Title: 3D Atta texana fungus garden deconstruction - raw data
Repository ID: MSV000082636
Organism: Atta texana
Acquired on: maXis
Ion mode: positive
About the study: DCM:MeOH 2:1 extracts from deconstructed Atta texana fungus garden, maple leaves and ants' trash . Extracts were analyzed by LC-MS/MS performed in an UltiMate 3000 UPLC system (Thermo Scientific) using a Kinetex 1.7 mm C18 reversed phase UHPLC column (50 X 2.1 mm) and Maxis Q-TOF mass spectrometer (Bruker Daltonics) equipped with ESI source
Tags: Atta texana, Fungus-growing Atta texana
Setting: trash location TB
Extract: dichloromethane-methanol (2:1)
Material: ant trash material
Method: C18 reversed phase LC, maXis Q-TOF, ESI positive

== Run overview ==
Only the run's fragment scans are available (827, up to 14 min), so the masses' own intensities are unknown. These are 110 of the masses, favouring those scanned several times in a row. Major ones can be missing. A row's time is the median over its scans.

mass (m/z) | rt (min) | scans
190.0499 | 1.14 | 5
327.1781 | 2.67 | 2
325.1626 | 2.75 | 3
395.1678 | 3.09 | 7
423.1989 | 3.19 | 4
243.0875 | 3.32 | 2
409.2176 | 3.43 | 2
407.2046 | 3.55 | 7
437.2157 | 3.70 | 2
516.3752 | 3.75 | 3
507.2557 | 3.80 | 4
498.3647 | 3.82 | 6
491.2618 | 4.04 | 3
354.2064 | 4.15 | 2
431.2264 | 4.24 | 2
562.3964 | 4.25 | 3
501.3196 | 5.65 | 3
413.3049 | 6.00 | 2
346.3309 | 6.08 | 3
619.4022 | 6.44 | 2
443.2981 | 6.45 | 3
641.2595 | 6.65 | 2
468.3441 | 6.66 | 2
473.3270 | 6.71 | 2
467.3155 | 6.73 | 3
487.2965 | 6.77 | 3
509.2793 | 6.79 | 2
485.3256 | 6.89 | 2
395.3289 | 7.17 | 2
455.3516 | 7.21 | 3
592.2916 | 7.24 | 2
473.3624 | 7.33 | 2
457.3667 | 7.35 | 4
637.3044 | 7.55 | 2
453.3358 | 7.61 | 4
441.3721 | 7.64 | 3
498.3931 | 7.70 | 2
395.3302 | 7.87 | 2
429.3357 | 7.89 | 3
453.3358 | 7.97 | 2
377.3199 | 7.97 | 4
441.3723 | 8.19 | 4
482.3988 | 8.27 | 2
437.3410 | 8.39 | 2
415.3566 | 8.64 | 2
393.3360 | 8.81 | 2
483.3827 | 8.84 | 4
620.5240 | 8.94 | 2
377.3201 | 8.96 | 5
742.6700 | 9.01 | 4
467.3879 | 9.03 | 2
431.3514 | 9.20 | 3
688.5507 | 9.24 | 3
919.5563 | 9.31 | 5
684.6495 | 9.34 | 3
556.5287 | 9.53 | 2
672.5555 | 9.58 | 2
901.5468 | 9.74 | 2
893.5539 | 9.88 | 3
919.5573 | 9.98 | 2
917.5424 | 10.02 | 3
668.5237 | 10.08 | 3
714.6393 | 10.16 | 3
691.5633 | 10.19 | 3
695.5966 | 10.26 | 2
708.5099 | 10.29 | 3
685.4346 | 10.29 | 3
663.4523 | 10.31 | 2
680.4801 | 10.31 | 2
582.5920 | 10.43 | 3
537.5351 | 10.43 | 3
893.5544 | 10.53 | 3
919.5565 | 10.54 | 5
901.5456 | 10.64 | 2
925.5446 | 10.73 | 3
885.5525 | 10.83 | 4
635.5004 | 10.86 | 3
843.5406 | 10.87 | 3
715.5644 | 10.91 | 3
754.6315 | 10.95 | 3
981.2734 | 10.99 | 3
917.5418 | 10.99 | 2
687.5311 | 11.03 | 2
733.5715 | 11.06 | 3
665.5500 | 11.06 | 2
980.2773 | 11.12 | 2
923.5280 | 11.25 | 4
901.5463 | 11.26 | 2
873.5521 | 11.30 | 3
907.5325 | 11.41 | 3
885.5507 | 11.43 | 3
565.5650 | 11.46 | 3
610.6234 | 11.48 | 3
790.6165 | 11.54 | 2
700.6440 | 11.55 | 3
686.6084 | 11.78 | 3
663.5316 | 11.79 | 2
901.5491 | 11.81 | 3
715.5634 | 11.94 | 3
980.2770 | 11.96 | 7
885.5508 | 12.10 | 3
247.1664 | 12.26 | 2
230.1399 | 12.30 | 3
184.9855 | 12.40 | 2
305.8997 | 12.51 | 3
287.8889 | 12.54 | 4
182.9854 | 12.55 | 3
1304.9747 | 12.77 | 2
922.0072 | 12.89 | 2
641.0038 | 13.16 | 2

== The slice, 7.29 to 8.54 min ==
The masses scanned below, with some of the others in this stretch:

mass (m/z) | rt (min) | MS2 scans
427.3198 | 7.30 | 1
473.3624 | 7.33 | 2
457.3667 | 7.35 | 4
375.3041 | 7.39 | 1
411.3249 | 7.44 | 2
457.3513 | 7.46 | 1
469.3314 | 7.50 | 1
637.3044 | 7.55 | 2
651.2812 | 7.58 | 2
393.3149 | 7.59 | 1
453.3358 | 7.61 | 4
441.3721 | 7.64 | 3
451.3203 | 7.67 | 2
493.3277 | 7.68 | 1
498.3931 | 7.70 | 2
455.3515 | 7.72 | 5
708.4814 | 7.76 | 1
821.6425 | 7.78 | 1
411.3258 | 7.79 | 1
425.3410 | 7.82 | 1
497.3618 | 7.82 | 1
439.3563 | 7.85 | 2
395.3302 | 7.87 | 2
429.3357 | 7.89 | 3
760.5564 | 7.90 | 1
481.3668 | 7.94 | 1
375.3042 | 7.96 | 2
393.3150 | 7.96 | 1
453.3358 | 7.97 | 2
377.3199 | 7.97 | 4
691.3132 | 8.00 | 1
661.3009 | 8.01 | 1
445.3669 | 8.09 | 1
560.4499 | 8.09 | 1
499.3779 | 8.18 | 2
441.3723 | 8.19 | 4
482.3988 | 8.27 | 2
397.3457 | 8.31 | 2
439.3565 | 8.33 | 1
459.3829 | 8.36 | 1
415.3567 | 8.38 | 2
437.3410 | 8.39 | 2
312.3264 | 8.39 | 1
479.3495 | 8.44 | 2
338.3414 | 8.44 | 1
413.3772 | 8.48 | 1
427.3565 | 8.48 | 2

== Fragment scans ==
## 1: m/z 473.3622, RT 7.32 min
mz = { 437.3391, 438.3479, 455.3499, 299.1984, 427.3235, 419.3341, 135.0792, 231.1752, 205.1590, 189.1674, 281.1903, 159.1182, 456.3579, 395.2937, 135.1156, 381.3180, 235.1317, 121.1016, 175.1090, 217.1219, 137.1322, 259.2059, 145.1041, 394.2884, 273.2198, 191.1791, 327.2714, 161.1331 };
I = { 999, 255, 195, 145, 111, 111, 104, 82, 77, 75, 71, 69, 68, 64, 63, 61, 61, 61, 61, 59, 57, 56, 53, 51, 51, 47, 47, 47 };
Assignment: Assigned ions: 455.3499 C30H47O3+, 437.3391 C30H45O2+, 231.1752 C16H23O+, 205.1590 C14H21O+. C30H49O4+; most likely C30H48O4 as [M+H]+. No structure assigned.

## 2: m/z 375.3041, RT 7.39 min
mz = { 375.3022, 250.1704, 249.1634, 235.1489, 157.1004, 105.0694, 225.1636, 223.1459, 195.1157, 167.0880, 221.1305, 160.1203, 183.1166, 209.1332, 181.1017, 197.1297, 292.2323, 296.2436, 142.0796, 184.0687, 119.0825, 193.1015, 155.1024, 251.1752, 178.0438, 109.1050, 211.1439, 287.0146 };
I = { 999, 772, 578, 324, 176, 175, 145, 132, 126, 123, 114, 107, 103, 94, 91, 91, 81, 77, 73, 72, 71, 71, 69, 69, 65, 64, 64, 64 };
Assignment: Best ion formula, uncertain: C28H39+.

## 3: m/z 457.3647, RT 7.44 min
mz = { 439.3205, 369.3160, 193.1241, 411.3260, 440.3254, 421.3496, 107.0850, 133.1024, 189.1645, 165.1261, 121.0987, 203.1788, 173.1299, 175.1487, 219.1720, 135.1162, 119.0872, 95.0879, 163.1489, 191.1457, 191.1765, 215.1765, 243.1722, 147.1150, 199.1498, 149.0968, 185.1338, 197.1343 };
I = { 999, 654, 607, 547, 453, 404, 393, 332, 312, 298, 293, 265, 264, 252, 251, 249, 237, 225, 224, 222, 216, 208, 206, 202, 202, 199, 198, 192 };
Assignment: Best ion formula, uncertain: C30H49O3+. This scan alone may not settle the call.

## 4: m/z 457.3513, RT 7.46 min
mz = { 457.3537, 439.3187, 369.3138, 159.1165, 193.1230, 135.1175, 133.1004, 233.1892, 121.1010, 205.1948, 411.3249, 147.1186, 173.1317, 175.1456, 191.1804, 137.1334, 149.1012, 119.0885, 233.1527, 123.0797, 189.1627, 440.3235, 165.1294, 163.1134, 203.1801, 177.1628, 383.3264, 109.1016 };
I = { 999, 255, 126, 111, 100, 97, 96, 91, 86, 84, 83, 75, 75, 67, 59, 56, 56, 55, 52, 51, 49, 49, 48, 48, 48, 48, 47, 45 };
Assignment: Low-mass fragments fit 173.1317 C13H17+, 159.1165 C12H15+, 135.1175 C10H15+, 133.1004 C10H13+, 121.1010 C9H13+. Candidate ion formulas, none certain: C27H45N4O2+, score 0.30. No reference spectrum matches.

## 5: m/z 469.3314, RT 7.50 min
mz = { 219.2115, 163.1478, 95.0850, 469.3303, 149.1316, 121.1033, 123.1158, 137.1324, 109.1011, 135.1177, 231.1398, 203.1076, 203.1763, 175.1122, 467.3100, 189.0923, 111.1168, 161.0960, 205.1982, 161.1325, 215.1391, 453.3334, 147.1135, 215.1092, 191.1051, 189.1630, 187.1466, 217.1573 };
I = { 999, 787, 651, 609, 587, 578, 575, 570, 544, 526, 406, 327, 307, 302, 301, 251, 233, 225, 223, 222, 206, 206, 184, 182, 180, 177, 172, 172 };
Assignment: C30H45O4+; most likely C30H44O4 as [M+H]+. No structure assigned. This scan alone may not settle the call.

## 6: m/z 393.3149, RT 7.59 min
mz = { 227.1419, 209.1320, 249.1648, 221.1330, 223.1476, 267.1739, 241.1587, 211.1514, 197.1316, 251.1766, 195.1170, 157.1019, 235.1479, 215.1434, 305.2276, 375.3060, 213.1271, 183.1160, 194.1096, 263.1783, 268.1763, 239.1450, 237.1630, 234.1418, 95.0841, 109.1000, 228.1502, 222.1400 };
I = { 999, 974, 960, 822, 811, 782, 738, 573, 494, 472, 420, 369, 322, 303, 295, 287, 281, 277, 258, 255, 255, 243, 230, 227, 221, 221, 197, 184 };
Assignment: Assigned product ions: 249.1648 C19H21+, 227.1419 C16H19O+, 209.1320 C16H17+. Best ion formula, uncertain: C28H41O+.

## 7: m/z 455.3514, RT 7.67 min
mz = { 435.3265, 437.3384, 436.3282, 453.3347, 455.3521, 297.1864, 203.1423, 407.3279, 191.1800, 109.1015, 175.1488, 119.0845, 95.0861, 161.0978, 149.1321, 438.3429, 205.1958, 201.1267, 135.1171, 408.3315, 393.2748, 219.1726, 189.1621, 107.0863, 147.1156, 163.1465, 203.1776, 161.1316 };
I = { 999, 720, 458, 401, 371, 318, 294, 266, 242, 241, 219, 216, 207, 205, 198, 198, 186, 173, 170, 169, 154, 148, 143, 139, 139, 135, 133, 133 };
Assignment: Fragment formulas: 203.1423 C14H19O+, 191.1800 C14H23+, 175.1488 C13H19+, 109.1015 C8H13+. Composition C30H47O3+; not identified further.

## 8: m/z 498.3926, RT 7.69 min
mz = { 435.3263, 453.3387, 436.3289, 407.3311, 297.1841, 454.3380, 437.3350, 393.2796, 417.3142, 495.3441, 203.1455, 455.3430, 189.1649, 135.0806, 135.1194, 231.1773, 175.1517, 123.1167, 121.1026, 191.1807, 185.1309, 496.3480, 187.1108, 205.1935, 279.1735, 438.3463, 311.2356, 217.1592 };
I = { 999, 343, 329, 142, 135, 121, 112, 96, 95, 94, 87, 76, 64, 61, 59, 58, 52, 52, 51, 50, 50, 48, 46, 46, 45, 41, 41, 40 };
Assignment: Neutral losses: C3H9NO2 to 407.3311. Best ion formula, uncertain: C32H52NO3+. This scan alone may not settle the call.

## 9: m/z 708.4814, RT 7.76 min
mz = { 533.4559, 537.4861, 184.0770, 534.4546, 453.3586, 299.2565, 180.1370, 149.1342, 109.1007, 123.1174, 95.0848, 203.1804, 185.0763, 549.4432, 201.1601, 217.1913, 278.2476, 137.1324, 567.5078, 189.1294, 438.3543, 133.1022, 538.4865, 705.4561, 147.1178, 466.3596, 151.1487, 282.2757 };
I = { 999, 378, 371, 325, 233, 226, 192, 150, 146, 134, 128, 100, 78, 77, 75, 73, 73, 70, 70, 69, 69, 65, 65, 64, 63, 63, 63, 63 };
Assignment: Low-mass fragments fit 151.1487 C11H19+, 137.1324 C10H17+, 123.1174 C9H15+, 109.1007 C8H13+, 95.0848 C7H11+. Formula: undetermined. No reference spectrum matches.

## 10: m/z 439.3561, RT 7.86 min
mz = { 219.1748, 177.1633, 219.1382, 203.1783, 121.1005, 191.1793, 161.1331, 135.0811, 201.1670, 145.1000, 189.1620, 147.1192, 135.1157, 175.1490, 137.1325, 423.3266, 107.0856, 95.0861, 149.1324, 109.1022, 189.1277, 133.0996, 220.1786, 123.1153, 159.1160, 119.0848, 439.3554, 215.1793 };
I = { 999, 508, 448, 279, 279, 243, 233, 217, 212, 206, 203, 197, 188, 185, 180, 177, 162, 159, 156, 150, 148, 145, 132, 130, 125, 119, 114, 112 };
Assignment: Composition C30H47O2+; not identified further. Likely class: Prenol lipids.

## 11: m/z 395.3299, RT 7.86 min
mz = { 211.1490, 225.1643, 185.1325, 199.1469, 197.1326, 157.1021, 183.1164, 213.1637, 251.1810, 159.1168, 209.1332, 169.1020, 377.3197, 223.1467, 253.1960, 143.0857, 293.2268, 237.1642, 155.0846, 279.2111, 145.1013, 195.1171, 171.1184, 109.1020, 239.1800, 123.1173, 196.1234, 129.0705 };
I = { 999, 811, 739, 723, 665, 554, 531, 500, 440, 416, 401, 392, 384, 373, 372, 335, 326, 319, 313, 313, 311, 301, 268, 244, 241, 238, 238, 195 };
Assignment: Composition C28H43O+; not identified further. Likely class: Steroids and steroid derivatives.

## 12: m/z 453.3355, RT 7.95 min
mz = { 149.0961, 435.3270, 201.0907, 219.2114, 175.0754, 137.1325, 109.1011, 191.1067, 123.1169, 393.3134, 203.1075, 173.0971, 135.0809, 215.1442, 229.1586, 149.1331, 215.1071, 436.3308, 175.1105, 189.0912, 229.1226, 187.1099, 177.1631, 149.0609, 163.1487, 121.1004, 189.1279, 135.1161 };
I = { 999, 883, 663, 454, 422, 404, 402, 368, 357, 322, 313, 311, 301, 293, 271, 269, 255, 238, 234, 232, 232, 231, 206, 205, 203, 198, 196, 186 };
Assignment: Assigned product ions: 435.3270 C30H43O2+, 219.2114 C16H27+, 201.0907 C13H13O2+, 149.0961 C10H13O+. Composition C30H45O3+; not identified further.

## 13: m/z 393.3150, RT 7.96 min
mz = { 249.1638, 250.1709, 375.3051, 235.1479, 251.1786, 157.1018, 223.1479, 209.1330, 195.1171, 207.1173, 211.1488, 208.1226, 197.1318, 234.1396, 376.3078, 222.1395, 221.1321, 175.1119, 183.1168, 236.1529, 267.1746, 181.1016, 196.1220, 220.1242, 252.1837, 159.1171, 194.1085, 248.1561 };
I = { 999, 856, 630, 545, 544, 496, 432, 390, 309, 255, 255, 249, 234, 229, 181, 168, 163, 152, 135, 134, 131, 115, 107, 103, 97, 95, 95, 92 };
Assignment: Fragment formulas: 375.3051 C28H39+, 249.1638 C19H21+. Best ion formula, uncertain: C28H41O+.

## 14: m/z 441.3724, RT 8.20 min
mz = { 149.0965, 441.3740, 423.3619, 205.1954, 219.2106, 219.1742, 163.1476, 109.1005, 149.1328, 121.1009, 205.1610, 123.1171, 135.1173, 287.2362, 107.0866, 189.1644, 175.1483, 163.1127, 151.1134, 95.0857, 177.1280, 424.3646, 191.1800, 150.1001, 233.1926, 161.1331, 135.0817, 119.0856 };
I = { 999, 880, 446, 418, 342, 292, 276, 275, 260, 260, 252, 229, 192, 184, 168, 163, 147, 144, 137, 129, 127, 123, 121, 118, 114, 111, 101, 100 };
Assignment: Assigned ions: 423.3619 C30H47O+, 219.2106 C16H27+, 205.1954 C15H25+, 149.0965 C10H13O+. Composition C30H49O2+; not identified further. Likely class: Prenol lipids.

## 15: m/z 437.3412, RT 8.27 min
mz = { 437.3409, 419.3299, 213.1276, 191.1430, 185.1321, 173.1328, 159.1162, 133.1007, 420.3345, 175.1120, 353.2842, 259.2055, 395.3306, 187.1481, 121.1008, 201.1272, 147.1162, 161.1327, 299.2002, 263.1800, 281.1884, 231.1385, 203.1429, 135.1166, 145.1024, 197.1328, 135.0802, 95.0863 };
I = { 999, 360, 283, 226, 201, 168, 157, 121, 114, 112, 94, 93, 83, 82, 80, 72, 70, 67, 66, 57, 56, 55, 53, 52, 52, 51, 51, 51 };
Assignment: Assigned ions: 419.3299 C30H43O+, 213.1276 C15H17O+. Composition C30H45O2+; not identified further. Likely class: Prenol lipids.

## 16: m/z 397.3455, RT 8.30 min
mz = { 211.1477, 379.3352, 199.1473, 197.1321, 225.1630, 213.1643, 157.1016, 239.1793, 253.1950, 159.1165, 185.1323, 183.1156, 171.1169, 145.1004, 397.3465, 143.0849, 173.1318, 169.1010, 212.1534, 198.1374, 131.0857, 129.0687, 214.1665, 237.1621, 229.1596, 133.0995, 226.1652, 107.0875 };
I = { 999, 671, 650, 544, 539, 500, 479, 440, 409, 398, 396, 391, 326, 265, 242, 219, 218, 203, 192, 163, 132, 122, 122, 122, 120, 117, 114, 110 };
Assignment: Assigned ions: 379.3352 C28H43+, 211.1477 C16H19+. Composition C28H45O+; not identified further. Likely class: Steroids and steroid derivatives.

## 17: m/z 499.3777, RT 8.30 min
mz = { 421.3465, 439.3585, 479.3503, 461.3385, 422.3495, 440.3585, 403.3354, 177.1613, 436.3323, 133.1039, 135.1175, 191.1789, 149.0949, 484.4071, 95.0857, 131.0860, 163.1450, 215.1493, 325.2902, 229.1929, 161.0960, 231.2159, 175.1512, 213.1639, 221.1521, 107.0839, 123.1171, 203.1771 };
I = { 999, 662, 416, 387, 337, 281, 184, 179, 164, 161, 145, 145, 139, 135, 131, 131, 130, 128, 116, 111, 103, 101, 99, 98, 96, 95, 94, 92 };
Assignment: Fragments: 439.3585 C30H47O2+, 421.3465 C30H45O+, 403.3354 C30H43+, 135.1175 C10H15+. Composition C32H51O4+; not identified further.

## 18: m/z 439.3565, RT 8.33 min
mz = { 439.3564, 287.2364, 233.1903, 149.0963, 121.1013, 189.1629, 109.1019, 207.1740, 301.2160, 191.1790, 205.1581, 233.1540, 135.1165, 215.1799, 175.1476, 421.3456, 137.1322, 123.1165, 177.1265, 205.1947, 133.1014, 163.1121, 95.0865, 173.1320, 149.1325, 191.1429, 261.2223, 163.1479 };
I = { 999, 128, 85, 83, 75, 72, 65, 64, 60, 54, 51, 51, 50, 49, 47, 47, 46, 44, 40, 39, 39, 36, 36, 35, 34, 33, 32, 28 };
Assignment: Fragments: 287.2364 C20H31O+, 233.1903 C16H25O+. Composition C30H47O2+; not identified further. Likely class: Prenol lipids.

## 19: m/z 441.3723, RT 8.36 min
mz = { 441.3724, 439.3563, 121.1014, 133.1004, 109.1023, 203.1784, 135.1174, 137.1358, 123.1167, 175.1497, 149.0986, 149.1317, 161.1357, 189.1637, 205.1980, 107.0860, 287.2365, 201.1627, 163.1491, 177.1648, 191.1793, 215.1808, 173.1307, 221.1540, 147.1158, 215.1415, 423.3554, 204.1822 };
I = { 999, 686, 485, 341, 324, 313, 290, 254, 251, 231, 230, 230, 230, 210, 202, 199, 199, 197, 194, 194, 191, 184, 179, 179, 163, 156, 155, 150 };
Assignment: Fragments: 203.1784 C15H23+, 149.1317 C11H17+, 135.1174 C10H15+, 133.1004 C10H13+, 123.1167 C9H15+, 121.1014 C9H13+. Composition C30H49O2+; not identified further.

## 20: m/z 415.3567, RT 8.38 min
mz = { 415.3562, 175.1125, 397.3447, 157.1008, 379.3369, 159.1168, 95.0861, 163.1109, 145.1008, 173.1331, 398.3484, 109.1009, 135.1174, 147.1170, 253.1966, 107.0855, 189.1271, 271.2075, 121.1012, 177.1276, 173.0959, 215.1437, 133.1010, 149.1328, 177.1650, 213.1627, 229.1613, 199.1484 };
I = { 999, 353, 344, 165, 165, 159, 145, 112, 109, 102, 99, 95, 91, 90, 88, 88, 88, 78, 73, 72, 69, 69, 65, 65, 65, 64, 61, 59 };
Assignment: Assigned product ions: 397.3447 C28H45O+, 175.1125 C12H15O+, 157.1008 C12H13+. C28H47O2+; most likely C28H46O2 as [M+H]+. No structure assigned. Likely class: Steroids and steroid derivatives.
Chance of each structure for C28H46O2 [M+H]+:
  CC(C)C(C)CCC(C)C1CCC2C3C(C=O)=C4CC(O)CCC4(C)C3CCC12C 0.17
  7-Ketocampesterol, CC(C)C(C)CCC(C)C1CCC2C3C(=O)C=C4CC(O)CCC4(C)C3CCC12C 0.12
  CCC(CCCC1CCC2C3C(=O)C=C4CC(O)CCC4(C)C3CCC12C)C(C)C 0.03
  other 0.68

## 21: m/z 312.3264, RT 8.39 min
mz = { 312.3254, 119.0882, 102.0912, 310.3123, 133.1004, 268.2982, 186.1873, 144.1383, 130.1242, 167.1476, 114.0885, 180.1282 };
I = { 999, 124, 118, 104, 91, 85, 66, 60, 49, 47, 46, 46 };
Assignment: Best ion formula, uncertain: C20H42NO+. This scan alone may not settle the call.

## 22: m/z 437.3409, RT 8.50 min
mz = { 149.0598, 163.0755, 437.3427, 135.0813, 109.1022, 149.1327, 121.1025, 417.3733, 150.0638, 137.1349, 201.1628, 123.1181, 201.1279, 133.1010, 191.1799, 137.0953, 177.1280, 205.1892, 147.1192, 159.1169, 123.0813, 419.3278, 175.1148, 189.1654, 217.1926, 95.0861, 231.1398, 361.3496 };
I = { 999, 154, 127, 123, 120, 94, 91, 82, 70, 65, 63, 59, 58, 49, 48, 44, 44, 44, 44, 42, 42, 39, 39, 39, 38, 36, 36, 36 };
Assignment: Composition C30H45O2+; not identified further.

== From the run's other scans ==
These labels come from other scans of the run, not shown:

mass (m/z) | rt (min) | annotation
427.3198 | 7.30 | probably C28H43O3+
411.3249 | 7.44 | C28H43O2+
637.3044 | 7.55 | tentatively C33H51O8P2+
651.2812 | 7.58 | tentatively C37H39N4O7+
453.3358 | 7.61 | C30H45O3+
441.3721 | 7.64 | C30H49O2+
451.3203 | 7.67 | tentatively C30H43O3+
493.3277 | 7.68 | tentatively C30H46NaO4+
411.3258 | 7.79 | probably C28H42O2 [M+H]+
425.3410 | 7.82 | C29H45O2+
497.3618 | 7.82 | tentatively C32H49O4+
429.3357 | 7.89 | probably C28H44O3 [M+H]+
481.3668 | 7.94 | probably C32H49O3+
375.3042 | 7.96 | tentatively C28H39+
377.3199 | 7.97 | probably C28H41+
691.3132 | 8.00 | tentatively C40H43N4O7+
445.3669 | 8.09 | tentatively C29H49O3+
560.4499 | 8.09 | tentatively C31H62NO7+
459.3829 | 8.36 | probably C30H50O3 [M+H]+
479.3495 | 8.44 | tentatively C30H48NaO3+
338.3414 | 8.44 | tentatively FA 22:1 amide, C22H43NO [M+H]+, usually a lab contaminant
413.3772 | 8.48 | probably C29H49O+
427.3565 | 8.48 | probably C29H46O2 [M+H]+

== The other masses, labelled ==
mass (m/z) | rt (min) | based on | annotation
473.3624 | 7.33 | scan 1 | probably C30H48O4 [M+H]+
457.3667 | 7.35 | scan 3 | tentatively C30H49O3+
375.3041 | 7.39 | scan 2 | tentatively C28H39+
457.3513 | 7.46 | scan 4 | unknown
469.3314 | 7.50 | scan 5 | probably C30H44O4 [M+H]+
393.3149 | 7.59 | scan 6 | tentatively C28H41O+
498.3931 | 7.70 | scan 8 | tentatively C32H52NO3+
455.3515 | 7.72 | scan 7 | probably C30H47O3+
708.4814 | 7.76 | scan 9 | unknown
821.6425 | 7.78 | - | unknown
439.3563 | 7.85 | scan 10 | C30H47O2+
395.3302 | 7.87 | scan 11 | C28H43O+
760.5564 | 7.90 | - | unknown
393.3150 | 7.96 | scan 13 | tentatively C28H41O+
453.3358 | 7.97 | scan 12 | C30H45O3+
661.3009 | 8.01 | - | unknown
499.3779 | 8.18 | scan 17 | C32H51O4+
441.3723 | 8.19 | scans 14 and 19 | C30H49O2+
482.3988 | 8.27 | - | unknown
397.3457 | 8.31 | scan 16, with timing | probably [M+H-H2O]+ of the molecule that gives 415.3567 (C28H46O2)
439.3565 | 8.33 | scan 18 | C30H47O2+
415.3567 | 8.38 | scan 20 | probably C28H46O2 [M+H]+
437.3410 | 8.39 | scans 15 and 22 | C30H45O2+
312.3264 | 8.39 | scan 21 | tentatively C20H42NO+

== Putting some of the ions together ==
- At 8.38 min, 2 masses probably come from one molecule, C28H46O2: 415.3567 [M+H]+ and 397.3457 [M+H-H2O]+.